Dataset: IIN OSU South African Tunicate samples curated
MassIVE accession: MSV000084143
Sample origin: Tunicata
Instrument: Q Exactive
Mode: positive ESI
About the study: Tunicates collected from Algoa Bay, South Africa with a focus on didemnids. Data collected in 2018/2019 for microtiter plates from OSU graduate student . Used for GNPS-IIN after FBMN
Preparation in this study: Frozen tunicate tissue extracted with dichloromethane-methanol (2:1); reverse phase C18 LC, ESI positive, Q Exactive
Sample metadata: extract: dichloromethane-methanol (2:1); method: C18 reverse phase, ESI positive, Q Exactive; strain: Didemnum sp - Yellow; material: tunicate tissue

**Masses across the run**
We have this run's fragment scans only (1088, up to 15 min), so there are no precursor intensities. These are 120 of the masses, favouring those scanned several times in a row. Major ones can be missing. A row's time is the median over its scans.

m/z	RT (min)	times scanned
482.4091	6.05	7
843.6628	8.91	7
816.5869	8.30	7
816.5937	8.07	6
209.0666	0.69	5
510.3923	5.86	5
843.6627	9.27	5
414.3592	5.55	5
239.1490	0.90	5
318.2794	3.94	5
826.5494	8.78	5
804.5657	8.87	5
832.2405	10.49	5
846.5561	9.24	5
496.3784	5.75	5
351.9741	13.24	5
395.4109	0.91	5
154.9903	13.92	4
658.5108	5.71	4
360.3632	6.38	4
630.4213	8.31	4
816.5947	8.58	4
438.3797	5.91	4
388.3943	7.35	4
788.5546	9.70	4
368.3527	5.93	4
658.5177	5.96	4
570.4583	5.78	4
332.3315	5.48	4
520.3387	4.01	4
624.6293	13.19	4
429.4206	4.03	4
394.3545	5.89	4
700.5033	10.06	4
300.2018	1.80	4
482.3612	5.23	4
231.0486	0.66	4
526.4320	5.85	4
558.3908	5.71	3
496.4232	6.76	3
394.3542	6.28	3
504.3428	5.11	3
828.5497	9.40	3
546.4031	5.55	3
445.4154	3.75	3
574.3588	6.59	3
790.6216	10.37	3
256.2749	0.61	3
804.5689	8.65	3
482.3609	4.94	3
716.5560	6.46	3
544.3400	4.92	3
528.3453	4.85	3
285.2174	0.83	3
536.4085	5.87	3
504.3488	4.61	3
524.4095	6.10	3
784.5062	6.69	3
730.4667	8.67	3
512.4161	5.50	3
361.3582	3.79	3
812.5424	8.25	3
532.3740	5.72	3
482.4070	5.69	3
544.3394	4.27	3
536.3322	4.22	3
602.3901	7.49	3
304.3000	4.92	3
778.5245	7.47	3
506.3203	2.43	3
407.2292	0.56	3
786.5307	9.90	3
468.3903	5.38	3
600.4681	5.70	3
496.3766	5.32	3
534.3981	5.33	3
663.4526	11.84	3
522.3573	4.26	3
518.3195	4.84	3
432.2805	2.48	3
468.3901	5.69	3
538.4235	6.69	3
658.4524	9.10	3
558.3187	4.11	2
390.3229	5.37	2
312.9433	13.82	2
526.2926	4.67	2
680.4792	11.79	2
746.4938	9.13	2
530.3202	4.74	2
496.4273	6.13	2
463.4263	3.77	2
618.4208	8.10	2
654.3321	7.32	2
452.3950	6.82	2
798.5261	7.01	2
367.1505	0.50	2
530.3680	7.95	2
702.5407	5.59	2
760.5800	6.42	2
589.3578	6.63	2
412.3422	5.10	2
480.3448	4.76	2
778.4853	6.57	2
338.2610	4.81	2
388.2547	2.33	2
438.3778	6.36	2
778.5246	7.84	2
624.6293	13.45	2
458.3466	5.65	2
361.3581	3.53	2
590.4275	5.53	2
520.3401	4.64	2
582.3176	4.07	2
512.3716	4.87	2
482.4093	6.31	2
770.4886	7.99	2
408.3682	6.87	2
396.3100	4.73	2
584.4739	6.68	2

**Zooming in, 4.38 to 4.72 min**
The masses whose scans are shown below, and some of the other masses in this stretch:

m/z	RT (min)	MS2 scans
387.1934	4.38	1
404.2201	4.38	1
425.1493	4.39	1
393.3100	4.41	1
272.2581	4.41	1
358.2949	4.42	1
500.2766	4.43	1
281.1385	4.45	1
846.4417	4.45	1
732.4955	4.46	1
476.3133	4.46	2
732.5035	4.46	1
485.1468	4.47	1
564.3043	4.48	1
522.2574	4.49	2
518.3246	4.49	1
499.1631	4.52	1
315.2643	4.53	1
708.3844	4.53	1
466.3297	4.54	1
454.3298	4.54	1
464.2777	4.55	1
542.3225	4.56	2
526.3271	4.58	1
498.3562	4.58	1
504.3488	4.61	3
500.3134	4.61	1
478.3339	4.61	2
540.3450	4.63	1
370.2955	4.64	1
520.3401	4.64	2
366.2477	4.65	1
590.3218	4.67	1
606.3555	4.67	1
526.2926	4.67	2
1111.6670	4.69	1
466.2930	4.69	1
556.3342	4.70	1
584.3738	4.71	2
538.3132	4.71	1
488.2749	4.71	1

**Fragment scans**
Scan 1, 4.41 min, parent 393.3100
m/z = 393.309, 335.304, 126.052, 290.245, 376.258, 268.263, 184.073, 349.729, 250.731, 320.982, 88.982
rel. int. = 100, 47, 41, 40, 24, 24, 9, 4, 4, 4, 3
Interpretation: Likely Myristamidopropyl betaine, CCCCCCCCCCCCCC(=O)NCCC[N+](C)(C)CC(=O)[O-] or a close isomer (C21H42N2O3, [M+Na]+). Class: Carboxylic acids and derivatives.
Peak formulas, by exact mass:
126.052 C4H9NNaO2+
268.263 C17H34NO+
290.245 C17H33NNaO+
335.304 C19H40N2NaO+
393.309 C21H42N2NaO3+ precursor

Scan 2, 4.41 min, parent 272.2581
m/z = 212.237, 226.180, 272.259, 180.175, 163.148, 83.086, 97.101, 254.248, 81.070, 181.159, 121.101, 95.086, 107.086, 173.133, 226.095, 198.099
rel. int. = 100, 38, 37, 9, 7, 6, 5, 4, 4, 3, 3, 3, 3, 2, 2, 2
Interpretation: Likely formula C16H33NO2 ([M+H]+, ion C16H34NO2+).
Peak formulas, by exact mass:
83.086 C6H11+
97.101 C7H13+
212.237 C14H30N+
254.248 C16H32NO+
272.259 C16H34NO2+ precursor

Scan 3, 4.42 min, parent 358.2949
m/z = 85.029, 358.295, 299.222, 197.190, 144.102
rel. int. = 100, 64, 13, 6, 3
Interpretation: Fragments are those of a acylcarnitine. Mass fits CAR 13:0, C20H39NO4, as [M+H]+.
Peak formulas, by exact mass:
85.029 C4H5O2+
197.190 C13H25O+
299.222 C17H31O4+
358.295 C20H40NO4+ precursor

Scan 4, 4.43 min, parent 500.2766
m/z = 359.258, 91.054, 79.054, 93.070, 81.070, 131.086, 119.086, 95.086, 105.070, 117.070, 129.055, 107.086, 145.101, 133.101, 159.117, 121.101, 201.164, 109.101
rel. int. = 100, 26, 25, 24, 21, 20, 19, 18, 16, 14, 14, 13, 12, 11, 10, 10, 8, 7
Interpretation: [M+H]+ of LPE 20:5, C25H42NO7P (rule-based lipid annotation).
Peak formulas, by exact mass:
79.054 C6H7+
81.070 C6H9+
91.054 C7H7+
93.070 C7H9+
95.086 C7H11+
105.070 C8H9+
107.086 C8H11+
109.101 C8H13+
117.070 C9H9+
119.086 C9H11+
121.101 C9H13+
129.055 C6H9O3+
131.086 C10H11+
133.101 C10H13+
145.101 C11H13+
159.117 C12H15+
201.164 C15H21+
359.258 C23H35O3+

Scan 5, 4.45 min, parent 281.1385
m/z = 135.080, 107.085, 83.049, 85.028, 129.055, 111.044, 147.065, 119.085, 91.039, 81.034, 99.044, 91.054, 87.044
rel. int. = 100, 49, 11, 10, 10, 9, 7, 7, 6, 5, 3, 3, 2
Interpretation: The ion is C15H21O5+.
Ranked candidates for C15H22O6 [M+H-H2O]+:
0.09 Cc1ccc(C2OC(CO)C(O)C(C(O)CO)O2)cc1C
0.05 Cc1ccc(C2OCC(O)C(C(O)C(O)CO)O2)c(C)c1
0.86 something else
Peak formulas, by exact mass:
81.034 C5H5O+
83.049 C5H7O+
85.028 C4H5O2+
91.039 C3H7O3+
107.085 C8H11+
111.044 C6H7O2+
119.085 C9H11+
129.055 C6H9O3+
135.080 C9H11O+
147.065 C6H11O4+

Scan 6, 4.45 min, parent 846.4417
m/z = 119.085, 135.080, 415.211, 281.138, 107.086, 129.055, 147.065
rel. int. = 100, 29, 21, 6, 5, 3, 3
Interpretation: By mass alone: 135.080 C9H11O+, 119.085 C9H11+, 107.086 C8H11+.

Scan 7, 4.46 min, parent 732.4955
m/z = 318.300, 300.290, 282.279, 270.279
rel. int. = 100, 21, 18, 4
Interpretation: Ranked ion formulas (unconfirmed): C42H71NO7P+ 0.56. The first would be C42H70NO7P as [M+H]+. If C42H71NO7P+: assigned ions: 318.300 C18H40NO3+, 300.290 C18H38NO2+, 282.279 C18H36NO+.

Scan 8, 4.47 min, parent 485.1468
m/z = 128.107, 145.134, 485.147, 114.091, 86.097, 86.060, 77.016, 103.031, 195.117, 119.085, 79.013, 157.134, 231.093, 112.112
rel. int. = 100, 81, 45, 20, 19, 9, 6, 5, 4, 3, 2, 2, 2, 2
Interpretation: By mass alone: 145.134 C7H17N2O+, 128.107 C7H14NO+, 114.091 C6H12NO+, 86.097 C5H12N+, 86.060 C4H8NO+. Commonly read as 86.097 (leucine or isoleucine immonium), though other structures fit.

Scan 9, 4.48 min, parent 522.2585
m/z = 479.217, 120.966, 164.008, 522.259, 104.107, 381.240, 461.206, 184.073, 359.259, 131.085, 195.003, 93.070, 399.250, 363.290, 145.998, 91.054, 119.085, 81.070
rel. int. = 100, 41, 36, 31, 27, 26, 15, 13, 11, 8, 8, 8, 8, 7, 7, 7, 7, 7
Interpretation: Appears at about the same time as scan 4, and together they fit one molecule, C25H42NO7P, as [M+H]+ there and [M+Na]+ here. That would make the ion C25H42NNaO7P+.
Peak formulas, by exact mass:
81.070 C6H9+
91.054 C7H7+
93.070 C7H9+
104.107 C5H14NO+
119.085 C9H11+
131.085 C10H11+
145.998 C2H6NNaO3P+
164.008 C2H8NNaO4P+
195.003 C3H9NaO6P+
359.259 C23H35O3+
363.290 C23H39O3+
461.206 C23H35NaO6P+
479.217 C23H37NaO7P+
522.259 C25H42NNaO7P+ precursor

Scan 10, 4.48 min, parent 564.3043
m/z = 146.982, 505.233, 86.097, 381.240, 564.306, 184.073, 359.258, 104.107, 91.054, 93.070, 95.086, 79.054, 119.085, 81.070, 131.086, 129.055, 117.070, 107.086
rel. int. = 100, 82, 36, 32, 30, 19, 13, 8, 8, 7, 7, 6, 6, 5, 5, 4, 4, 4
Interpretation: Probably LPC 20:5, C28H48NO7P, as [M+Na]+.
Peak formulas, by exact mass:
79.054 C6H7+
81.070 C6H9+
86.097 C5H12N+
91.054 C7H7+
93.070 C7H9+
95.086 C7H11+
104.107 C5H14NO+
119.085 C9H11+
129.055 C6H9O3+
131.086 C10H11+
146.982 C2H5NaO4P+
359.258 C23H35O3+
505.233 C25H39NaO7P+
564.306 C28H48NNaO7P+ precursor

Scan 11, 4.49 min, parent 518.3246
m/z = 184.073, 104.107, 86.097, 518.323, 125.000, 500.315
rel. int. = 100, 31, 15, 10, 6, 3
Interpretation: LPC 18:3, C26H48NO7P, [M+H]+; lysophosphatidylcholine by its class-specific fragments.
Peak formulas, by exact mass:
86.097 C5H12N+
104.107 C5H14NO+
125.000 C2H6O4P+
518.323 C26H49NO7P+ precursor

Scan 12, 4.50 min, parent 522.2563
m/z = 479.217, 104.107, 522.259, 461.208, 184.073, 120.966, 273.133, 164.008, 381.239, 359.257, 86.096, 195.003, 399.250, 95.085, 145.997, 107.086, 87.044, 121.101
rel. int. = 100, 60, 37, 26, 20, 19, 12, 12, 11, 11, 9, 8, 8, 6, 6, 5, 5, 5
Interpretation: Comes out with scan 4, and together they fit one molecule, C25H42NO7P, as [M+H]+ there and [M+Na]+ here. That would make the ion C25H42NNaO7P+.
Peak formulas, by exact mass:
86.096 C5H12N+
87.044 C4H7O2+
95.085 C7H11+
104.107 C5H14NO+
107.086 C8H11+
121.101 C9H13+
145.997 C2H6NNaO3P+
164.008 C2H8NNaO4P+
195.003 C3H9NaO6P+
359.257 C23H35O3+
381.239 C23H34NaO3+
461.208 C23H35NaO6P+
479.217 C23H37NaO7P+
522.259 C25H42NNaO7P+ precursor

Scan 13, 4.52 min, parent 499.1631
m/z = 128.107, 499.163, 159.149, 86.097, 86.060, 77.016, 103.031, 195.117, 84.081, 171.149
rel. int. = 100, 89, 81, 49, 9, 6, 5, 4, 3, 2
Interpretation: By mass alone: 159.149 C8H19N2O+, 128.107 C7H14NO+, 86.097 C5H12N+, 86.060 C4H8NO+.

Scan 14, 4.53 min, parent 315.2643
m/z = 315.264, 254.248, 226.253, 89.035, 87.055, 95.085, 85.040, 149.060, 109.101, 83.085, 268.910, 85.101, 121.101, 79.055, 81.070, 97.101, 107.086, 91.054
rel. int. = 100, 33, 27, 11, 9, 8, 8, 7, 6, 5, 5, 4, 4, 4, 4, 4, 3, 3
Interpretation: Likely formula C17H34N2O3 ([M+H]+, ion C17H35N2O3+).
Peak formulas, by exact mass:
79.055 C6H7+
81.070 C6H9+
83.085 C6H11+
85.040 C3H5N2O+
85.101 C6H13+
87.055 C3H7N2O+
89.035 C2H5N2O2+
91.054 C7H7+
95.085 C7H11+
97.101 C7H13+
107.086 C8H11+
109.101 C8H13+
121.101 C9H13+
149.060 C9H9O2+
226.253 C15H32N+
254.248 C16H32NO+
315.264 C17H35N2O3+ precursor

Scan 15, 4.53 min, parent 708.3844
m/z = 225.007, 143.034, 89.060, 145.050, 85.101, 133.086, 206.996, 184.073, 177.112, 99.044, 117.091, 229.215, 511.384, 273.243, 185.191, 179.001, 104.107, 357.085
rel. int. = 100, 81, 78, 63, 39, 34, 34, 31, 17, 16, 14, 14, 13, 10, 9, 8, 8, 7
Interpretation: By mass alone: 145.050 C6H9O4+, 133.086 C6H13O3+, 104.107 C5H14NO+, 99.044 C5H7O2+, 89.060 C4H9O2+, 85.101 C6H13+. Commonly read as 133.086 (polyethylene glycol unit), 89.060 (polyethylene glycol unit), though other structures fit.

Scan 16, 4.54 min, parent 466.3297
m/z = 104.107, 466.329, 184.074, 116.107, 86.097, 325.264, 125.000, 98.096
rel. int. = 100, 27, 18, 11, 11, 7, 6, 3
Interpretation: A weak lead: LPC O-15:1, C23H48NO6P, [M+H]+.
Peak formulas, by exact mass:
86.097 C5H12N+
104.107 C5H14NO+
116.107 C6H14NO+
125.000 C2H6O4P+
466.329 C23H49NO6P+ precursor

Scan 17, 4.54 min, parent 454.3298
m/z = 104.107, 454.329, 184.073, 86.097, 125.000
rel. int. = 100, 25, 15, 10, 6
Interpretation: Probably LPC O-14:0, C22H48NO6P, as [M+H]+.
Peak formulas, by exact mass:
86.097 C5H12N+
104.107 C5H14NO+
125.000 C2H6O4P+
454.329 C22H49NO6P+ precursor

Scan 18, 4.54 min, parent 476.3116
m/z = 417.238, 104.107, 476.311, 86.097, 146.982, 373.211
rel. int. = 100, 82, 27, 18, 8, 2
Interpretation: Elutes with scan 17, and together they fit one molecule, C22H48NO6P, as [M+H]+ there and [M+Na]+ here. Probably LPC O-14:0, C22H48NO6P, as [M+Na]+.
Peak formulas, by exact mass:
86.097 C5H12N+
104.107 C5H14NO+
146.982 C2H5NaO4P+
417.238 C19H39NaO6P+
476.311 C22H48NNaO6P+ precursor

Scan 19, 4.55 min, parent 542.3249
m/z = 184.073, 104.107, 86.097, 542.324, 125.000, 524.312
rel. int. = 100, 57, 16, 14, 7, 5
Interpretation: Appears at about the same time as scan 10, and the two masses fit one molecule, C28H48NO7P, as [M+Na]+ there and [M+H]+ here. LPC 20:5, C28H48NO7P, [M+H]+; lysophosphatidylcholine by its class-specific fragments.
Peak formulas, by exact mass:
86.097 C5H12N+
104.107 C5H14NO+
125.000 C2H6O4P+
524.312 C28H47NO6P+
542.324 C28H49NO7P+ precursor

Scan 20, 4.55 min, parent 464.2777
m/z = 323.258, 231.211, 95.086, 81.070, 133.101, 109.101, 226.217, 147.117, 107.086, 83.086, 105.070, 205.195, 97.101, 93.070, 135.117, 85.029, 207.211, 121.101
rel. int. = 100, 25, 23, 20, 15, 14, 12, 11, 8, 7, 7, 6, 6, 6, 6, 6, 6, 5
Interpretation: LPE 17:2, C22H42NO7P, [M+H]+; lysophosphatidylethanolamine by its class-specific fragments.
Peak formulas, by exact mass:
81.070 C6H9+
83.086 C6H11+
85.029 C4H5O2+
93.070 C7H9+
95.086 C7H11+
97.101 C7H13+
105.070 C8H9+
107.086 C8H11+
109.101 C8H13+
121.101 C9H13+
133.101 C10H13+
135.117 C10H15+
147.117 C11H15+
205.195 C15H25+
207.211 C15H27+
226.217 C14H28NO+
231.211 C17H27+
323.258 C20H35O3+

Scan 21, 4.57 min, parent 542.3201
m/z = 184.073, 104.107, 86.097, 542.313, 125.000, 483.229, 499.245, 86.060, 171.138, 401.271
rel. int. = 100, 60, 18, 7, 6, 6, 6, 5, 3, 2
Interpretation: Comes out with scan 10, and the two masses fit one molecule, C28H48NO7P, as [M+Na]+ there and [M+H]+ here. From this scan alone: By mass alone: 104.107 C5H14NO+, 86.097 C5H12N+. Commonly read as 104.107 (choline), though other structures fit. Ranked ion formulas (unconfirmed): C26H50NNaO7P+ 0.47.

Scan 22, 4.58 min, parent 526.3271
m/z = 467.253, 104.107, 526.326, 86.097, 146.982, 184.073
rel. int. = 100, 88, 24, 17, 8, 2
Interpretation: Probably LPC O-18:3, C26H50NO6P, as [M+Na]+. Another ion of the same compound would help confirm this.
Peak formulas, by exact mass:
86.097 C5H12N+
104.107 C5H14NO+
146.982 C2H5NaO4P+
467.253 C23H41NaO6P+
526.326 C26H50NNaO6P+ precursor

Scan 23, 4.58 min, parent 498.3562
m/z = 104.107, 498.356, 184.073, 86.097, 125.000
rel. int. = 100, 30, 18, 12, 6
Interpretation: Likely formula C24H52NO7P ([M+H]+, ion C24H53NO7P+). Class: Glycerophospholipids.
Peak formulas, by exact mass:
86.097 C5H12N+
104.107 C5H14NO+
125.000 C2H6O4P+
498.356 C24H53NO7P+ precursor

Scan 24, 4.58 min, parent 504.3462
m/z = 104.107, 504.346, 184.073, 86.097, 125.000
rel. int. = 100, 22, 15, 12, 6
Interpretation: Likely formula C26H50NO6P ([M+H]+, ion C26H51NO6P+).
Peak formulas, by exact mass:
86.097 C5H12N+
104.107 C5H14NO+
125.000 C2H6O4P+
504.346 C26H51NO6P+ precursor

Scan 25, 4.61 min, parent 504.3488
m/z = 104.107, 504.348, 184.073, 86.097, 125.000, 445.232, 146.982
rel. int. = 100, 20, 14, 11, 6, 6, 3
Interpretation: By mass alone: 104.107 C5H14NO+, 86.097 C5H12N+. Commonly read as 104.107 (choline), though other structures fit.

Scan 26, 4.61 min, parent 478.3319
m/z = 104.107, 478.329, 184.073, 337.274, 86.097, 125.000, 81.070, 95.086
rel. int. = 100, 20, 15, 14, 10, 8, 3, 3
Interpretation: Probably LPC O-16:2, C24H48NO6P, as [M+H]+.
Peak formulas, by exact mass:
86.097 C5H12N+
104.107 C5H14NO+
125.000 C2H6O4P+
337.274 C21H37O3+
478.329 C24H49NO6P+ precursor

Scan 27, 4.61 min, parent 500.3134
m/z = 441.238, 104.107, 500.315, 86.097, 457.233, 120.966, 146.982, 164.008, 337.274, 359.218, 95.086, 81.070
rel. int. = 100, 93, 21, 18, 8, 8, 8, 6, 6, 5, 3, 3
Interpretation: A weak lead: LPC O-16:2, C24H48NO6P, [M+Na]+.
Peak formulas, by exact mass:
86.097 C5H12N+
104.107 C5H14NO+
146.982 C2H5NaO4P+
164.008 C2H8NNaO4P+
337.274 C21H37O3+
441.238 C21H39NaO6P+
500.315 C24H48NNaO6P+ precursor

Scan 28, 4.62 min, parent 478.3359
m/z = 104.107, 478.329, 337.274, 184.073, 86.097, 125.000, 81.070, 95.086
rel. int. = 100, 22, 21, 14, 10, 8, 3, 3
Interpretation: By mass alone: 104.107 C5H14NO+, 86.097 C5H12N+. Commonly read as 104.107 (choline), though other structures fit. Ranked ion formulas (unconfirmed): C24H48NO8+ 0.19.

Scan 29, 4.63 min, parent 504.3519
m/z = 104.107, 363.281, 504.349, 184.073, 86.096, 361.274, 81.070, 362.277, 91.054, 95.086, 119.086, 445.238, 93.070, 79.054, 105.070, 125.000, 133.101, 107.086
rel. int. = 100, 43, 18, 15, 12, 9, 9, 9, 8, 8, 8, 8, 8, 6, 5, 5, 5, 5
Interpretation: By mass alone: 119.086 C9H11+, 105.070 C8H9+, 104.107 C5H14NO+, 95.086 C7H11+, 93.070 C7H9+, 91.054 C7H7+, 86.096 C5H12N+, 81.070 C6H9+, 79.054 C6H7+. Commonly read as 104.107 (choline), though other structures fit.

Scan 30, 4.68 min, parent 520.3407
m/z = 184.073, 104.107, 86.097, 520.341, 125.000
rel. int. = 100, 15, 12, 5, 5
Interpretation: Appears at about the same time as scan 23, and together they fit one molecule, C24H52NO7P, as [M+H]+ there and [M+Na]+ here. From this scan alone: Fragments are those of a lysophosphatidylcholine. Mass fits LPC 18:2, C26H50NO7P, as [M+H]+.
Peak formulas, by exact mass:
86.097 C5H12N+
104.107 C5H14NO+
125.000 C2H6O4P+
520.341 C26H51NO7P+ precursor

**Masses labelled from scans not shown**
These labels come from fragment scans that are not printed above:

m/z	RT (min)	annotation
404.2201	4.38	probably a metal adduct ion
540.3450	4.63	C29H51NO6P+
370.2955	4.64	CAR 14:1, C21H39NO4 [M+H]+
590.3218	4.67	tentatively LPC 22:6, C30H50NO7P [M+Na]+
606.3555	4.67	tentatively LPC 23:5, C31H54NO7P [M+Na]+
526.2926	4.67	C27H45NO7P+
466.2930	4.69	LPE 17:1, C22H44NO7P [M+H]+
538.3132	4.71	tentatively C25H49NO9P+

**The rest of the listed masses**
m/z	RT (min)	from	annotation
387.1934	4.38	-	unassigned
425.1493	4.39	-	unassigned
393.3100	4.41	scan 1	likely Myristamidopropyl betaine or an isomer, C21H42N2O3 [M+Na]+, usually a lab contaminant
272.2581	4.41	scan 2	probably C16H33NO2 [M+H]+
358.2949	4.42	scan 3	CAR 13:0, C20H39NO4 [M+H]+
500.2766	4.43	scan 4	LPE 20:5, C25H42NO7P [M+H]+
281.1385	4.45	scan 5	C15H21O5+
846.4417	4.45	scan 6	unassigned
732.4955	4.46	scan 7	unassigned
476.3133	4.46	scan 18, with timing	probably [M+Na]+ of the molecule that gives 454.3298 (likely LPC O-14:0)
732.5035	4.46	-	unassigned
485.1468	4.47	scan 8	unassigned
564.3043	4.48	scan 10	likely LPC 20:5, C28H48NO7P [M+Na]+
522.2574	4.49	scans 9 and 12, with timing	probably [M+Na]+ of the molecule that gives 500.2766 (LPE 20:5)
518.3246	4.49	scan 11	LPC 18:3, C26H48NO7P [M+H]+
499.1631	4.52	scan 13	unassigned
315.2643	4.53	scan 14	probably C17H34N2O3 [M+H]+
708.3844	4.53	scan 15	unassigned
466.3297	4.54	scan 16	tentatively LPC O-15:1, C23H48NO6P [M+H]+
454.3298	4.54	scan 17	likely LPC O-14:0, C22H48NO6P [M+H]+
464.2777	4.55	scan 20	LPE 17:2, C22H42NO7P [M+H]+
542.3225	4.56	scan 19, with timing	LPC 20:5, C28H48NO7P [M+H]+, though it may just be [M+Na]+ of the molecule that gives 520.3401 (LPC 18:2)
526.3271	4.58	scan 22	likely LPC O-18:3, C26H50NO6P [M+Na]+
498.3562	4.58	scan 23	probably C24H52NO7P [M+H]+
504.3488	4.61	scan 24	probably C26H50NO6P [M+H]+
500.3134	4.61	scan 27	tentatively LPC O-16:2, C24H48NO6P [M+Na]+
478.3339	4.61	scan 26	likely LPC O-16:2, C24H48NO6P [M+H]+
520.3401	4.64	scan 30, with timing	LPC 18:2, C26H50NO7P [M+H]+, though it may just be [M+Na]+ of the molecule that gives 498.3562 (C24H52NO7P)
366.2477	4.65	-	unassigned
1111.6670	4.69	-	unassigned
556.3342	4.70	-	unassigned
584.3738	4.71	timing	probably [M+H]+ of the molecule that gives 606.3555 (tentatively LPC 23:5)
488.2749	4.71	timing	probably [M+Na]+ of the molecule that gives 466.2930 (LPE 17:1)

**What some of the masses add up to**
- At 4.43 min, 2 masses probably come from one molecule, LPE 20:5 (C25H42NO7P): 500.2766 [M+H]+ and 522.2574 [M+Na]+.
- At 4.54 min, 2 masses probably come from one molecule, likely LPC O-14:0 (C22H48NO6P): 454.3298 [M+H]+ and 476.3133 [M+Na]+.
- At 4.67 min, 2 masses probably come from one molecule, tentatively LPC 23:5 (C31H54NO7P): 606.3555 [M+Na]+ and 584.3738 [M+H]+.
- At 4.69 min, 2 masses probably come from one molecule, LPE 17:1 (C22H44NO7P): 466.2930 [M+H]+ and 488.2749 [M+Na]+.